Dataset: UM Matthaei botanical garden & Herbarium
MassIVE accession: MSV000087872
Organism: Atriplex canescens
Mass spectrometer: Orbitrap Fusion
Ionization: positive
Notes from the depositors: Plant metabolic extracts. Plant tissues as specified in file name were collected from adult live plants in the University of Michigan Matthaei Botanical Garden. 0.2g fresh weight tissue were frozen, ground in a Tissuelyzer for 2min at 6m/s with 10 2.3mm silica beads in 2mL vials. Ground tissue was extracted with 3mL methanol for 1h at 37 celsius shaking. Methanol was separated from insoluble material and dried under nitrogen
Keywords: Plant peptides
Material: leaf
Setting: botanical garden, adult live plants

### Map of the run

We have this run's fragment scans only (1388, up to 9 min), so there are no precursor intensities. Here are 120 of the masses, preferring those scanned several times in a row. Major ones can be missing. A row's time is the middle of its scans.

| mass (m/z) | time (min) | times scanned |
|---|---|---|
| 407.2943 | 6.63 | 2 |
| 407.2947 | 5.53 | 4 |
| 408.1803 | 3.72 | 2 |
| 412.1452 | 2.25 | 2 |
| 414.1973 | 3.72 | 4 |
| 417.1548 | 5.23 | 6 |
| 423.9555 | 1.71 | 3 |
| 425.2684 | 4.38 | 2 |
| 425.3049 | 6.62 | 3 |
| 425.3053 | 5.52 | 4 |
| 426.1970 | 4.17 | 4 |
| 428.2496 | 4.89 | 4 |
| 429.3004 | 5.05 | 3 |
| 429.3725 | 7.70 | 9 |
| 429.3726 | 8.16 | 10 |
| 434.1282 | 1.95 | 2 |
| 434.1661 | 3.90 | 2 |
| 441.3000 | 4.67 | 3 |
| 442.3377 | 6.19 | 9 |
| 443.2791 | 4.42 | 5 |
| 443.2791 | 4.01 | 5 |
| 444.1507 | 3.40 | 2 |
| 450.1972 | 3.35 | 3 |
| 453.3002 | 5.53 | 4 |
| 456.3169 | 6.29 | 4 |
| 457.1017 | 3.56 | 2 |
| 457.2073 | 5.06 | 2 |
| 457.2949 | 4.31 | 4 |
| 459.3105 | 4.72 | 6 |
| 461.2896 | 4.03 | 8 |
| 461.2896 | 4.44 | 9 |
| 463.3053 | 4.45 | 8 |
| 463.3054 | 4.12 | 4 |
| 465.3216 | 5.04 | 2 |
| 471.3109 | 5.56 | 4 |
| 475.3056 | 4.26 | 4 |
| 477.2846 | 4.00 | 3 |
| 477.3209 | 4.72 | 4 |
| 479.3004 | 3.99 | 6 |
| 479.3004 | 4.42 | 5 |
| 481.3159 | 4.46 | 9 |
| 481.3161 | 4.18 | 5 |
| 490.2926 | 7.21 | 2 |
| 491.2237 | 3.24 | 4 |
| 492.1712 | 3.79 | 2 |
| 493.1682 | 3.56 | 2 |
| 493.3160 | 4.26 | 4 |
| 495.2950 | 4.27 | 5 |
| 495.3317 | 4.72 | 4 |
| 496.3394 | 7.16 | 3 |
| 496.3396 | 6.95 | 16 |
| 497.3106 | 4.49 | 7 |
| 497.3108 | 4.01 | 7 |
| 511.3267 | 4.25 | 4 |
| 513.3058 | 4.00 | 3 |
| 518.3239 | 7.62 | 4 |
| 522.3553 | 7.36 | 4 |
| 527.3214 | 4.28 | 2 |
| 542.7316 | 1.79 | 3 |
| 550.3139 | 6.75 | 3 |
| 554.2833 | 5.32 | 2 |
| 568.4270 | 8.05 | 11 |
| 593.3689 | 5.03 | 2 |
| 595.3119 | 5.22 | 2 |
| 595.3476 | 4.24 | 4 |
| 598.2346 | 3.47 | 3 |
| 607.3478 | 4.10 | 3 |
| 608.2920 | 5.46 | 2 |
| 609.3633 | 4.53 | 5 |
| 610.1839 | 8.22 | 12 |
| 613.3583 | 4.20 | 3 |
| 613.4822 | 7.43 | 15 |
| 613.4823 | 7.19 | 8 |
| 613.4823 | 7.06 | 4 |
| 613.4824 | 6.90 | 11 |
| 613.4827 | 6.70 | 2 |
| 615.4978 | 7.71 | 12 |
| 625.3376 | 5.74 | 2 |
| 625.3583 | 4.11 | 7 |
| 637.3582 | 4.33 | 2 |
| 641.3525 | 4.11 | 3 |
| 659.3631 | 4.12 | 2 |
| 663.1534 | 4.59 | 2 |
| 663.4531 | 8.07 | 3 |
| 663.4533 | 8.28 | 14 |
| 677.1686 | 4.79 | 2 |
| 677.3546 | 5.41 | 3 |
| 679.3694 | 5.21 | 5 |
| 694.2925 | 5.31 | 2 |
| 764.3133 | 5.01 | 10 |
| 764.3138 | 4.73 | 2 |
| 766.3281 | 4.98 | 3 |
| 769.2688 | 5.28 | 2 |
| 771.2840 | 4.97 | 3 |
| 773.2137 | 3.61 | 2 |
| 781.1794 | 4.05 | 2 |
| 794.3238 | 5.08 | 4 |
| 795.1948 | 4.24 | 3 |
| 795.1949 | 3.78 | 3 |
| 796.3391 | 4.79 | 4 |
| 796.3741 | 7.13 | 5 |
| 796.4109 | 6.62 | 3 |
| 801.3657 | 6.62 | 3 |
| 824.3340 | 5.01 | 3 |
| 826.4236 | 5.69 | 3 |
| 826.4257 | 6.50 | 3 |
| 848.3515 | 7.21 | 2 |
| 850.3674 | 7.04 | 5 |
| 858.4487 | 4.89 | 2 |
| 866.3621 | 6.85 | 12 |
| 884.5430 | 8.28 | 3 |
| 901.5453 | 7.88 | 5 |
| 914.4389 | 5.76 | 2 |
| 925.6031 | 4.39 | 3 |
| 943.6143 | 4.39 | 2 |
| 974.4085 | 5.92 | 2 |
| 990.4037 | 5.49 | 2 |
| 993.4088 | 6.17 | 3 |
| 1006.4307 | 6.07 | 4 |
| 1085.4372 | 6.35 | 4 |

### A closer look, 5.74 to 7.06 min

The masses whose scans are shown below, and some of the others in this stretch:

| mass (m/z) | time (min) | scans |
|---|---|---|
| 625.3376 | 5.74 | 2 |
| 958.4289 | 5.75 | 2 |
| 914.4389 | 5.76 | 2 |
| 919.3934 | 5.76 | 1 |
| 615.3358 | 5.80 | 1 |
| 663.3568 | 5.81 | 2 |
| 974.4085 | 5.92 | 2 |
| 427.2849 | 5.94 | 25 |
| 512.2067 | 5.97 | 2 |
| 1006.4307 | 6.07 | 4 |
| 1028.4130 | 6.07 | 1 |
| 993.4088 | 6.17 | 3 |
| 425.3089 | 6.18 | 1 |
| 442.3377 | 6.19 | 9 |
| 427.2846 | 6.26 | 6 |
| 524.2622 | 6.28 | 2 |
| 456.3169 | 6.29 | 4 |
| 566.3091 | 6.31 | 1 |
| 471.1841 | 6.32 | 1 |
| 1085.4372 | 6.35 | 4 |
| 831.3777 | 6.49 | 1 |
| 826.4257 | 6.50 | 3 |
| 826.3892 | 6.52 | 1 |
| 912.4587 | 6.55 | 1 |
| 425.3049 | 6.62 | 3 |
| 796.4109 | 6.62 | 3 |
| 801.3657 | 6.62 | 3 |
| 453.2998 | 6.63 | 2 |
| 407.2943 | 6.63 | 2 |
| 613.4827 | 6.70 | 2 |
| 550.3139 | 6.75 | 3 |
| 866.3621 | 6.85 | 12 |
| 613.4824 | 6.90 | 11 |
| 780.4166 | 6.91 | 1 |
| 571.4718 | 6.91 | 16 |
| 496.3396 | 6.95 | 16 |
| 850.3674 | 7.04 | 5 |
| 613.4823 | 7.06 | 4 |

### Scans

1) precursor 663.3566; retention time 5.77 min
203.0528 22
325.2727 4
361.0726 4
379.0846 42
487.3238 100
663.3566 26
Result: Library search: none. Formula candidates: C30H56NaO14+ 0.39. Mass differences fit C6H8O6 to 487.3238.

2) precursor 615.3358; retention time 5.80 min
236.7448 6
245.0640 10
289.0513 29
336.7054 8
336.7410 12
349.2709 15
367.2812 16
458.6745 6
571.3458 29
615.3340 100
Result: Tentative composition C29H52NaO12+. This scan alone may not settle the call.

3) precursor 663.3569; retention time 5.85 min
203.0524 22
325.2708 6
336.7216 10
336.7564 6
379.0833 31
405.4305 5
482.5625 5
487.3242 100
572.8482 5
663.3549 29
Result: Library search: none. Formula candidates: C30H56NaO14+ 0.47. Mass differences fit C6H8O6 to 487.3242.

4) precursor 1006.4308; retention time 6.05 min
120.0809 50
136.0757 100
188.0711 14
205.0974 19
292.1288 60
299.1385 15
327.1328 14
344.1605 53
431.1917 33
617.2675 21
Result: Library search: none. Formula: undetermined. Small ions: 120.0809 C8H10N+.

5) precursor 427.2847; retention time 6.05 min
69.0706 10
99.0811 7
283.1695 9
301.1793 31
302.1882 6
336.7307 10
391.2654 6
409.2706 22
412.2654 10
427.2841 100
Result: The ion is C27H39O4+. This scan alone may not settle the call.

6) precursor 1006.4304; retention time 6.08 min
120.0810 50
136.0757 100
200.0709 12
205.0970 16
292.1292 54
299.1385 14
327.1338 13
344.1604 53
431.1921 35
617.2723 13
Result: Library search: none. Formula: undetermined. Small ions: 120.0810 C8H10N+.

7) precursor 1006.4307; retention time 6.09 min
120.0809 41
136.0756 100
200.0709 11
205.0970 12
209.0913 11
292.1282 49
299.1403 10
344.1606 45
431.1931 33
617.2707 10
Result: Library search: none. Formula: undetermined. Small ions: 120.0809 C8H10N+.

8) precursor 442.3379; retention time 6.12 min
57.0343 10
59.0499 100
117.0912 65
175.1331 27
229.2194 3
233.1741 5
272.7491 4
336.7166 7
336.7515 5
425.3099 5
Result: [M+NH4]+ of C21H44O8, probably PPG (7), CC(O)COC(C)COC(C)COC(C)COC(C)COC(C)COC(C)CO. Confidence 0.85. Likely class: Organooxygen compounds.
Peak formulas, by exact mass:
  57.0343: C3H5O+
  59.0499: C3H7O+
  117.0912: C6H13O2+
  175.1331: C9H19O3+
  233.1741: C12H25O4+
  425.3099: C21H45O8+ loss of NH3
Candidates for C21H44O8 [M+NH4]+, with the chance of each:
  PPG (7), CC(O)COC(C)COC(C)COC(C)COC(C)COC(C)COC(C)CO, p=0.85
  CC(O)COCC(C)OCC(C)OCC(C)OCC(C)OCC(C)OCC(C)O, p=0.03
  not listed, p=0.12

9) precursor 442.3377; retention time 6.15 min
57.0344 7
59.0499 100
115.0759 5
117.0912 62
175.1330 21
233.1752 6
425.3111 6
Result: [M+NH4]+ of C21H44O8, probably PPG (7), CC(O)COC(C)COC(C)COC(C)COC(C)COC(C)COC(C)CO. Confidence 0.86.
Peak formulas, by exact mass:
  57.0344: C3H5O+
  59.0499: C3H7O+
  115.0759: C6H11O2+
  117.0912: C6H13O2+
  175.1330: C9H19O3+
  233.1752: C12H25O4+
  425.3111: C21H45O8+ loss of NH3
Candidates for C21H44O8 [M+NH4]+, with the chance of each:
  PPG (7), CC(O)COC(C)COC(C)COC(C)COC(C)COC(C)COC(C)CO, p=0.86
  CC(O)COCC(C)OCC(C)OCC(C)OCC(C)OCC(C)OCC(C)O, p=0.03
  not listed, p=0.11

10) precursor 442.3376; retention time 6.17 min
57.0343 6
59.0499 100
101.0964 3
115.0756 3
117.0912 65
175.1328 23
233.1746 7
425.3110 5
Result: [M+NH4]+ of C21H44O8, probably PPG (7), CC(O)COC(C)COC(C)COC(C)COC(C)COC(C)COC(C)CO. Confidence 0.86. Likely class: Organooxygen compounds.
Peak formulas, by exact mass:
  57.0343: C3H5O+
  59.0499: C3H7O+
  117.0912: C6H13O2+
  175.1328: C9H19O3+
  233.1746: C12H25O4+
  425.3110: C21H45O8+ loss of NH3
Candidates for C21H44O8 [M+NH4]+, with the chance of each:
  PPG (7), CC(O)COC(C)COC(C)COC(C)COC(C)COC(C)COC(C)CO, p=0.86
  CC(O)COCC(C)OCC(C)OCC(C)OCC(C)OCC(C)OCC(C)O, p=0.03
  not listed, p=0.11

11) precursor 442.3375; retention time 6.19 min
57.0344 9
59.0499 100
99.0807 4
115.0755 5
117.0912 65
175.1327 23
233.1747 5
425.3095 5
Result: [M+NH4]+ of C21H44O8, probably PPG (7), CC(O)COC(C)COC(C)COC(C)COC(C)COC(C)COC(C)CO. Confidence 0.86.
Peak formulas, by exact mass:
  57.0344: C3H5O+
  59.0499: C3H7O+
  99.0807: C6H11O+
  115.0755: C6H11O2+
  117.0912: C6H13O2+
  175.1327: C9H19O3+
  233.1747: C12H25O4+
  425.3095: C21H45O8+ loss of NH3
Candidates for C21H44O8 [M+NH4]+, with the chance of each:
  PPG (7), CC(O)COC(C)COC(C)COC(C)COC(C)COC(C)COC(C)CO, p=0.86
  CC(O)COCC(C)OCC(C)OCC(C)OCC(C)OCC(C)OCC(C)O, p=0.03
  not listed, p=0.11

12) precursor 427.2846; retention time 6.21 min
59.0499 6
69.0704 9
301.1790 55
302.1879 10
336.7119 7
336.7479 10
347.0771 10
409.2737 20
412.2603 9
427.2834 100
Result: Tentative composition C27H39O4+. Confidence 0.65.
Peak formulas, by exact mass:
  59.0499: C3H7O+
  69.0704: C5H9+
  301.1790: C19H25O3+
  302.1879: C19H26O3+•
  409.2737: C27H37O3+ loss of H2O
  412.2603: C26H36O4+•
  427.2834: C27H39O4+ precursor
Candidates for C27H38O4 [M+H]+, with the chance of each:
  CC1CCC2(OC1)OC1CC3C4CCC5CC(=O)C=CC5(C)C4C(=O)CC3(C)C1C2C, p=0.13
  CC1CCC2(OC1)OC1CC3C4CCC5=CC(=O)C6OC6C5(C)C4CCC3(C)C1C2C, p=0.03
  not listed, p=0.84

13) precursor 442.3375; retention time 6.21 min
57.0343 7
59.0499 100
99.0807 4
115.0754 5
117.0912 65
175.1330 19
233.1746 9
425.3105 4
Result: [M+NH4]+ of C21H44O8, probably PPG (7), CC(O)COC(C)COC(C)COC(C)COC(C)COC(C)COC(C)CO. Confidence 0.86.
Peak formulas, by exact mass:
  57.0343: C3H5O+
  59.0499: C3H7O+
  99.0807: C6H11O+
  115.0754: C6H11O2+
  117.0912: C6H13O2+
  175.1330: C9H19O3+
  233.1746: C12H25O4+
  425.3105: C21H45O8+ loss of NH3
Candidates for C21H44O8 [M+NH4]+, with the chance of each:
  PPG (7), CC(O)COC(C)COC(C)COC(C)COC(C)COC(C)COC(C)CO, p=0.86
  CC(O)COCC(C)OCC(C)OCC(C)OCC(C)OCC(C)OCC(C)O, p=0.03
  not listed, p=0.11

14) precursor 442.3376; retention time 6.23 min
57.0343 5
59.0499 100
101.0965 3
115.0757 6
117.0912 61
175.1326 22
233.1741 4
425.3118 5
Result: [M+NH4]+ of C21H44O8, probably PPG (7), CC(O)COC(C)COC(C)COC(C)COC(C)COC(C)COC(C)CO. Confidence 0.86.
Peak formulas, by exact mass:
  57.0343: C3H5O+
  59.0499: C3H7O+
  115.0757: C6H11O2+
  117.0912: C6H13O2+
  175.1326: C9H19O3+
  233.1741: C12H25O4+
  425.3118: C21H45O8+ loss of NH3
Candidates for C21H44O8 [M+NH4]+, with the chance of each:
  PPG (7), CC(O)COC(C)COC(C)COC(C)COC(C)COC(C)COC(C)CO, p=0.86
  CC(O)COCC(C)OCC(C)OCC(C)OCC(C)OCC(C)OCC(C)O, p=0.03
  not listed, p=0.11

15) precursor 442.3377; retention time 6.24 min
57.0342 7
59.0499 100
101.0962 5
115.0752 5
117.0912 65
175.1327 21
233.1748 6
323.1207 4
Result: [M+NH4]+ of C21H44O8, probably PPG (7), CC(O)COC(C)COC(C)COC(C)COC(C)COC(C)COC(C)CO. Confidence 0.86.
Peak formulas, by exact mass:
  57.0342: C3H5O+
  59.0499: C3H7O+
  101.0962: C6H13O+
  115.0752: C6H11O2+
  117.0912: C6H13O2+
  175.1327: C9H19O3+
  233.1748: C12H25O4+
Candidates for C21H44O8 [M+NH4]+, with the chance of each:
  PPG (7), CC(O)COC(C)COC(C)COC(C)COC(C)COC(C)COC(C)CO, p=0.86
  CC(O)COCC(C)OCC(C)OCC(C)OCC(C)OCC(C)OCC(C)O, p=0.03
  not listed, p=0.11

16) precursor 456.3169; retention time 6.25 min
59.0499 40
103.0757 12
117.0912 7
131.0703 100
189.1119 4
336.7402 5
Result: Likely formula C21H42O9 ([M+NH4]+, ion C21H46NO9+). Confidence 0.99.
Peak formulas, by exact mass:
  59.0499: C3H7O+
  103.0757: C5H11O2+
  117.0912: C6H13O2+
  131.0703: C6H11O3+
  189.1119: C9H17O4+
Candidates for C21H42O9 [M+NH4]+, with the chance of each:
  CC(O)COC(C)COC(C)COC(C)COC(C)COC(C)COC(C)C(=O)O (in silico), p=0.15
  CC(O)COC(C)COC(C)COC(C)COC(C)COC(C)COCCC(=O)O, p=0.05
  not listed, p=0.80

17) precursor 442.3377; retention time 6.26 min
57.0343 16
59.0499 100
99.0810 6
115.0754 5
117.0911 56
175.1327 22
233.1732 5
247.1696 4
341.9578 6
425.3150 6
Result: [M+NH4]+ of C21H44O8, probably PPG (7), CC(O)COC(C)COC(C)COC(C)COC(C)COC(C)COC(C)CO. Confidence 0.85.
Peak formulas, by exact mass:
  57.0343: C3H5O+
  59.0499: C3H7O+
  99.0810: C6H11O+
  115.0754: C6H11O2+
  117.0911: C6H13O2+
  175.1327: C9H19O3+
Candidates for C21H44O8 [M+NH4]+, with the chance of each:
  PPG (7), CC(O)COC(C)COC(C)COC(C)COC(C)COC(C)COC(C)CO, p=0.85
  CC(O)COCC(C)OCC(C)OCC(C)OCC(C)OCC(C)OCC(C)O, p=0.03
  not listed, p=0.12

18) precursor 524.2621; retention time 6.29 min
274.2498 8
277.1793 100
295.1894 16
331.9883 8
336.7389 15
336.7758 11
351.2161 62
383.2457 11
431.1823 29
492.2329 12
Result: The ion is C23H43NO10P+. This ion alone may not settle the call. Confidence 0.91.
Peak formulas, by exact mass:
  277.1793: C17H25O3+
  295.1894: C17H27O4+
  351.2161: C20H31O5+
  431.1823: C20H32O8P+

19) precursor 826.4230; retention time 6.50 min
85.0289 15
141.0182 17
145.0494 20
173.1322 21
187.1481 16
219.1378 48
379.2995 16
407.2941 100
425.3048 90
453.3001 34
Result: Likely formula C41H60O16 ([M+NH4]+, ion C41H64NO16+). Confidence 0.99.
Peak formulas, by exact mass:
  85.0289: C4H5O2+
  141.0182: C6H5O4+
  145.0494: C6H9O4+
  173.1322: C13H17+
  187.1481: C14H19+
  219.1378: C14H19O2+
  379.2995: C27H39O+
  407.2941: C28H39O2+
  425.3048: C28H41O3+
  453.3001: C29H41O4+

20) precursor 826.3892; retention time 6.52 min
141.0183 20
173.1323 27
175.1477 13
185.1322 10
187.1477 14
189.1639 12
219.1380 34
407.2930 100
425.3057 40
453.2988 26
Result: Likely formula C40H56O17 ([M+NH4]+, ion C40H60NO17+). This scan alone may not settle the call. Confidence 0.73.
Peak formulas, by exact mass:
  141.0183: C6H5O4+
  173.1323: C13H17+
  175.1477: C13H19+
  185.1322: C14H17+
  187.1477: C14H19+
  189.1639: C14H21+
  219.1380: C14H19O2+
  407.2930: C28H39O2+
  425.3057: C28H41O3+
  453.2988: C29H41O4+

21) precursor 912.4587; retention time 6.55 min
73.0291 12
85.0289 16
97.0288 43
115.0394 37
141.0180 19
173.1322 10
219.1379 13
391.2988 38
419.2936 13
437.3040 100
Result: Likely formula C45H66O18 ([M+NH4]+, ion C45H70NO18+). Confidence 0.99.
Peak formulas, by exact mass:
  73.0291: C3H5O2+
  85.0289: C4H5O2+
  97.0288: C5H5O2+
  115.0394: C5H7O3+
  141.0180: C6H5O4+
  173.1322: C13H17+
  219.1379: C14H19O2+
  391.2988: C28H39O+
  419.2936: C29H39O2+
  437.3040: C29H41O3+

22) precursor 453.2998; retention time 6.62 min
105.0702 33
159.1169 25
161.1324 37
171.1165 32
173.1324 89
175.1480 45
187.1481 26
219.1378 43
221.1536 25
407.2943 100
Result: The ion is C29H41O4+. Confidence 1.00.
Peak formulas, by exact mass:
  105.0702: C8H9+
  159.1169: C12H15+
  161.1324: C12H17+
  171.1165: C13H15+
  173.1324: C13H17+
  175.1480: C13H19+
  187.1481: C14H19+
  219.1378: C14H19O2+
  221.1536: C14H21O2+
  407.2943: C28H39O2+ loss of CH2O2

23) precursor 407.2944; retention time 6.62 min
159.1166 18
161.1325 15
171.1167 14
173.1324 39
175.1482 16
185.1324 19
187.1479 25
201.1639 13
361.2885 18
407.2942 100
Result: The ion is C28H39O2+. Confidence 0.99.
Peak formulas, by exact mass:
  159.1166: C12H15+
  161.1325: C12H17+
  171.1167: C13H15+
  173.1324: C13H17+
  175.1482: C13H19+
  185.1324: C14H17+
  187.1479: C14H19+
  201.1639: C15H21+
  361.2885: C27H37+ loss of CH2O2
  407.2942: C28H39O2+ precursor

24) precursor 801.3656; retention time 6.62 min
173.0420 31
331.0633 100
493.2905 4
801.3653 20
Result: Tentative composition C40H58NaO15+. Confidence 0.81.
Peak formulas, by exact mass:
  173.0420: C5H10NaO5+
  331.0633: C11H16NaO10+
  493.2905: C29H42NaO5+
  801.3653: C40H58NaO15+ precursor

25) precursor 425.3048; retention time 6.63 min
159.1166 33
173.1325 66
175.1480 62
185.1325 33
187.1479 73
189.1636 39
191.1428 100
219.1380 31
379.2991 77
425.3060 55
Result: The ion is C28H41O3+. Confidence 1.00.
Peak formulas, by exact mass:
  159.1166: C12H15+
  173.1325: C13H17+
  175.1480: C13H19+
  185.1325: C14H17+
  187.1479: C14H19+
  189.1636: C14H21+
  191.1428: C13H19O+
  219.1380: C14H19O2+
  379.2991: C27H39O+ loss of CH2O2
  425.3060: C28H41O3+ precursor

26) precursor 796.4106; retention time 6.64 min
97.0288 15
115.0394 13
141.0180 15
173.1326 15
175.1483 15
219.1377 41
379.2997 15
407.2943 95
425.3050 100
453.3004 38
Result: Likely formula C40H58O15 ([M+NH4]+, ion C40H62NO15+). Confidence 0.99.
Peak formulas, by exact mass:
  97.0288: C5H5O2+
  115.0394: C5H7O3+
  141.0180: C6H5O4+
  173.1326: C13H17+
  175.1483: C13H19+
  219.1377: C14H19O2+
  379.2997: C27H39O+
  407.2943: C28H39O2+
  425.3050: C28H41O3+
  453.3004: C29H41O4+

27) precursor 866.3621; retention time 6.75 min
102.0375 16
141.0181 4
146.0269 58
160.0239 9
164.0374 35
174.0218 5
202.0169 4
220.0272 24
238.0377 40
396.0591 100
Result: Tentative composition C42H60NO16S+. Confidence 0.51.
Peak formulas, by exact mass:
  102.0375: C4H8NS+
  141.0181: C6H5O4+
  146.0269: C5H8NO2S+
  160.0239: C5H6NO5+
  164.0374: C5H10NO3S+
  174.0218: C6H8NO3S+
  220.0272: C7H10NO5S+
  238.0377: C7H12NO6S+
  396.0591: C13H18NO11S+

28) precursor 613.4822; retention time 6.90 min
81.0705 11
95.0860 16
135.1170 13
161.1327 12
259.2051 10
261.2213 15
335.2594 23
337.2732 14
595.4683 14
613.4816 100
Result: Likely formula C39H64O5 ([M+H]+, ion C39H65O5+). Confidence 0.95.
Peak formulas, by exact mass:
  81.0705: C6H9+
  95.0860: C7H11+
  135.1170: C10H15+
  161.1327: C12H17+
  259.2051: C18H27O+
  261.2213: C18H29O+
  335.2594: C21H35O3+
  337.2732: C21H37O3+
  613.4816: C39H65O5+ precursor

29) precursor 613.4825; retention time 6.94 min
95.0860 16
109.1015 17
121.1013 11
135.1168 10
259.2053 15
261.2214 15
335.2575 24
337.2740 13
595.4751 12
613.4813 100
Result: The ion is C39H65O5+. Confidence 1.00.
Peak formulas, by exact mass:
  95.0860: C7H11+
  109.1015: C8H13+
  121.1013: C9H13+
  135.1168: C10H15+
  259.2053: C18H27O+
  261.2214: C18H29O+
  335.2575: C21H35O3+
  337.2740: C21H37O3+
  595.4751: C39H63O4+ loss of H2O
  613.4813: C39H65O5+ precursor

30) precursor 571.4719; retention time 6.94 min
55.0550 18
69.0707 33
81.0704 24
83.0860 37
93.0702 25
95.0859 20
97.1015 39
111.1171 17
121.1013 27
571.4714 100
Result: The ion is C37H63O4+. Confidence 0.99.
Peak formulas, by exact mass:
  55.0550: C4H7+
  69.0707: C5H9+
  81.0704: C6H9+
  83.0860: C6H11+
  93.0702: C7H9+
  95.0859: C7H11+
  97.1015: C7H13+
  111.1171: C8H15+
  121.1013: C9H13+
  571.4714: C37H63O4+ precursor

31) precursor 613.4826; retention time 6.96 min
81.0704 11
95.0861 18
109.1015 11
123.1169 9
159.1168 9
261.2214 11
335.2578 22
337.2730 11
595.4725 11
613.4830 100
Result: The ion is C39H65O5+. Confidence 1.00.
Peak formulas, by exact mass:
  81.0704: C6H9+
  95.0861: C7H11+
  109.1015: C8H13+
  123.1169: C9H15+
  159.1168: C12H15+
  261.2214: C18H29O+
  335.2578: C21H35O3+
  337.2730: C21H37O3+
  595.4725: C39H63O4+ loss of H2O
  613.4830: C39H65O5+ precursor

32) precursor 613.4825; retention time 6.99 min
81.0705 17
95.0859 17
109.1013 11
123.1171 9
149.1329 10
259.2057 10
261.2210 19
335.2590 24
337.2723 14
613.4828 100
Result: The ion is C39H65O5+. Confidence 1.00. Likely class: Glycerolipids.
Peak formulas, by exact mass:
  81.0705: C6H9+
  95.0859: C7H11+
  109.1013: C8H13+
  123.1171: C9H15+
  149.1329: C11H17+
  259.2057: C18H27O+
  261.2210: C18H29O+
  335.2590: C21H35O3+
  337.2723: C21H37O3+
  613.4828: C39H65O5+ precursor

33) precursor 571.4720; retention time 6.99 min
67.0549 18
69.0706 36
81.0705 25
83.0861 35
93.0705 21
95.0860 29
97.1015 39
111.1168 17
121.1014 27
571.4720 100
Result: The ion is C37H63O4+. Confidence 0.99.
Peak formulas, by exact mass:
  67.0549: C5H7+
  69.0706: C5H9+
  81.0705: C6H9+
  83.0861: C6H11+
  93.0705: C7H9+
  95.0860: C7H11+
  97.1015: C7H13+
  111.1168: C8H15+
  121.1014: C9H13+
  571.4720: C37H63O4+ precursor

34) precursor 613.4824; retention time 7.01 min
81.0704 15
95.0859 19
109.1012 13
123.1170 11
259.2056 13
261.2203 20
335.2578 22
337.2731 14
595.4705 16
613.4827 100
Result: The ion is C39H65O5+. Confidence 1.00. Likely class: Glycerolipids.
Peak formulas, by exact mass:
  81.0704: C6H9+
  95.0859: C7H11+
  109.1012: C8H13+
  123.1170: C9H15+
  259.2056: C18H27O+
  261.2203: C18H29O+
  335.2578: C21H35O3+
  337.2731: C21H37O3+
  595.4705: C39H63O4+ loss of H2O
  613.4827: C39H65O5+ precursor

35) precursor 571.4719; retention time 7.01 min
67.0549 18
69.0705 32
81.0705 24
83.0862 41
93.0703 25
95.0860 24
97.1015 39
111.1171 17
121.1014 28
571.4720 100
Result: The ion is C37H63O4+. Confidence 0.99.
Peak formulas, by exact mass:
  67.0549: C5H7+
  69.0705: C5H9+
  81.0705: C6H9+
  83.0862: C6H11+
  93.0703: C7H9+
  95.0860: C7H11+
  97.1015: C7H13+
  111.1171: C8H15+
  121.1014: C9H13+
  571.4720: C37H63O4+ precursor

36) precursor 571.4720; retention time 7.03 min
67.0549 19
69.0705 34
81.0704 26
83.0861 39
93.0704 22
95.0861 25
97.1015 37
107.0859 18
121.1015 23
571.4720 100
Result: The ion is C37H63O4+. Confidence 0.99.
Peak formulas, by exact mass:
  67.0549: C5H7+
  69.0705: C5H9+
  81.0704: C6H9+
  83.0861: C6H11+
  93.0704: C7H9+
  95.0861: C7H11+
  97.1015: C7H13+
  107.0859: C8H11+
  121.1015: C9H13+
  571.4720: C37H63O4+ precursor

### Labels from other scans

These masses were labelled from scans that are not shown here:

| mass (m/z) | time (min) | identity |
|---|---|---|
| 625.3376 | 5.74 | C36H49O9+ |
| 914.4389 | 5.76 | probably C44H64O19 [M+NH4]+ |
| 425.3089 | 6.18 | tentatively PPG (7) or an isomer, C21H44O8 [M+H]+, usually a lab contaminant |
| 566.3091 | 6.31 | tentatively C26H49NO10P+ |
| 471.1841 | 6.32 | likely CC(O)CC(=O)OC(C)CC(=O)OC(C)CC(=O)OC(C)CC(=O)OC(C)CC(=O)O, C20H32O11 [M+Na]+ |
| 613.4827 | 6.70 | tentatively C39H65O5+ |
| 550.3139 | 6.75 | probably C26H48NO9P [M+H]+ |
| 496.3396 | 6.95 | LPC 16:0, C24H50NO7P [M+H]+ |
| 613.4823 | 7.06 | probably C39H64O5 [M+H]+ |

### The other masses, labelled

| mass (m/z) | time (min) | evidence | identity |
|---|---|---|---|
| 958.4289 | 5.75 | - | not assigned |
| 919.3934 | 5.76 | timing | probably [M+Na]+ of the molecule that gives 914.4389 (C44H64O19) |
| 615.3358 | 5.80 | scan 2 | tentatively C29H52NaO12+ |
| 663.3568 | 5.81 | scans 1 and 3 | not assigned |
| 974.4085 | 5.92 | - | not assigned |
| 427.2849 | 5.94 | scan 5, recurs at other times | probably C27H39O4+ (perhaps background, or a peak's tail) |
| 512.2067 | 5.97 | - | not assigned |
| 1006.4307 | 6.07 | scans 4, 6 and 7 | not assigned |
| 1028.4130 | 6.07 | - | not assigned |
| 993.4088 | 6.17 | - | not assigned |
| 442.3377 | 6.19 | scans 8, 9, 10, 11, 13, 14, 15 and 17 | likely PPG (7), C21H44O8 [M+NH4]+, usually a lab contaminant |
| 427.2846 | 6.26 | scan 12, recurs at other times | tentatively C27H39O4+ (perhaps background, or a peak's tail) |
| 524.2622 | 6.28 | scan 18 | probably C23H43NO10P+ |
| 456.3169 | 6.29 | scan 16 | probably C21H42O9 [M+NH4]+ |
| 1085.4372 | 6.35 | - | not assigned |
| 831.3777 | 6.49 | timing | probably [M+Na]+ of the molecule that gives 826.4257 (C41H60O16) |
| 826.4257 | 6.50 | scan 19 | probably C41H60O16 [M+NH4]+ |
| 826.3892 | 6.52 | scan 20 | probably C40H56O17 [M+NH4]+ |
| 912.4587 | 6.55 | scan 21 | probably C45H66O18 [M+NH4]+ |
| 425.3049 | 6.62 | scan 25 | C28H41O3+ |
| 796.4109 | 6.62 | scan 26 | probably C40H58O15 [M+NH4]+ |
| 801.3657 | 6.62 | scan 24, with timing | probably [M+Na]+ of the molecule that gives 796.4109 (C40H58O15) |
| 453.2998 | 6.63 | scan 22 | C29H41O4+ |
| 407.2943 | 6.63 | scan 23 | C28H39O2+ |
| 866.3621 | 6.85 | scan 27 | tentatively C42H60NO16S+ |
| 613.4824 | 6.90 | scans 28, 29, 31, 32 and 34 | probably C39H64O5 [M+H]+ |
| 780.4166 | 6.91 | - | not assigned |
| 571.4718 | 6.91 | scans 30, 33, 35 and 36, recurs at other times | C37H63O4+ (perhaps background, or a peak's tail) |
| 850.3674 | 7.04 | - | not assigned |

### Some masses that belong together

- At 5.76 min, 2 masses probably come from one molecule, C44H64O19: 914.4389 [M+NH4]+ and 919.3934 [M+Na]+.
- At 6.50 min, 2 masses probably come from one molecule, C41H60O16: 826.4257 [M+NH4]+ and 831.3777 [M+Na]+.
- At 6.62 min, 2 masses probably come from one molecule, C40H58O15: 796.4109 [M+NH4]+ and 801.3657 [M+Na]+.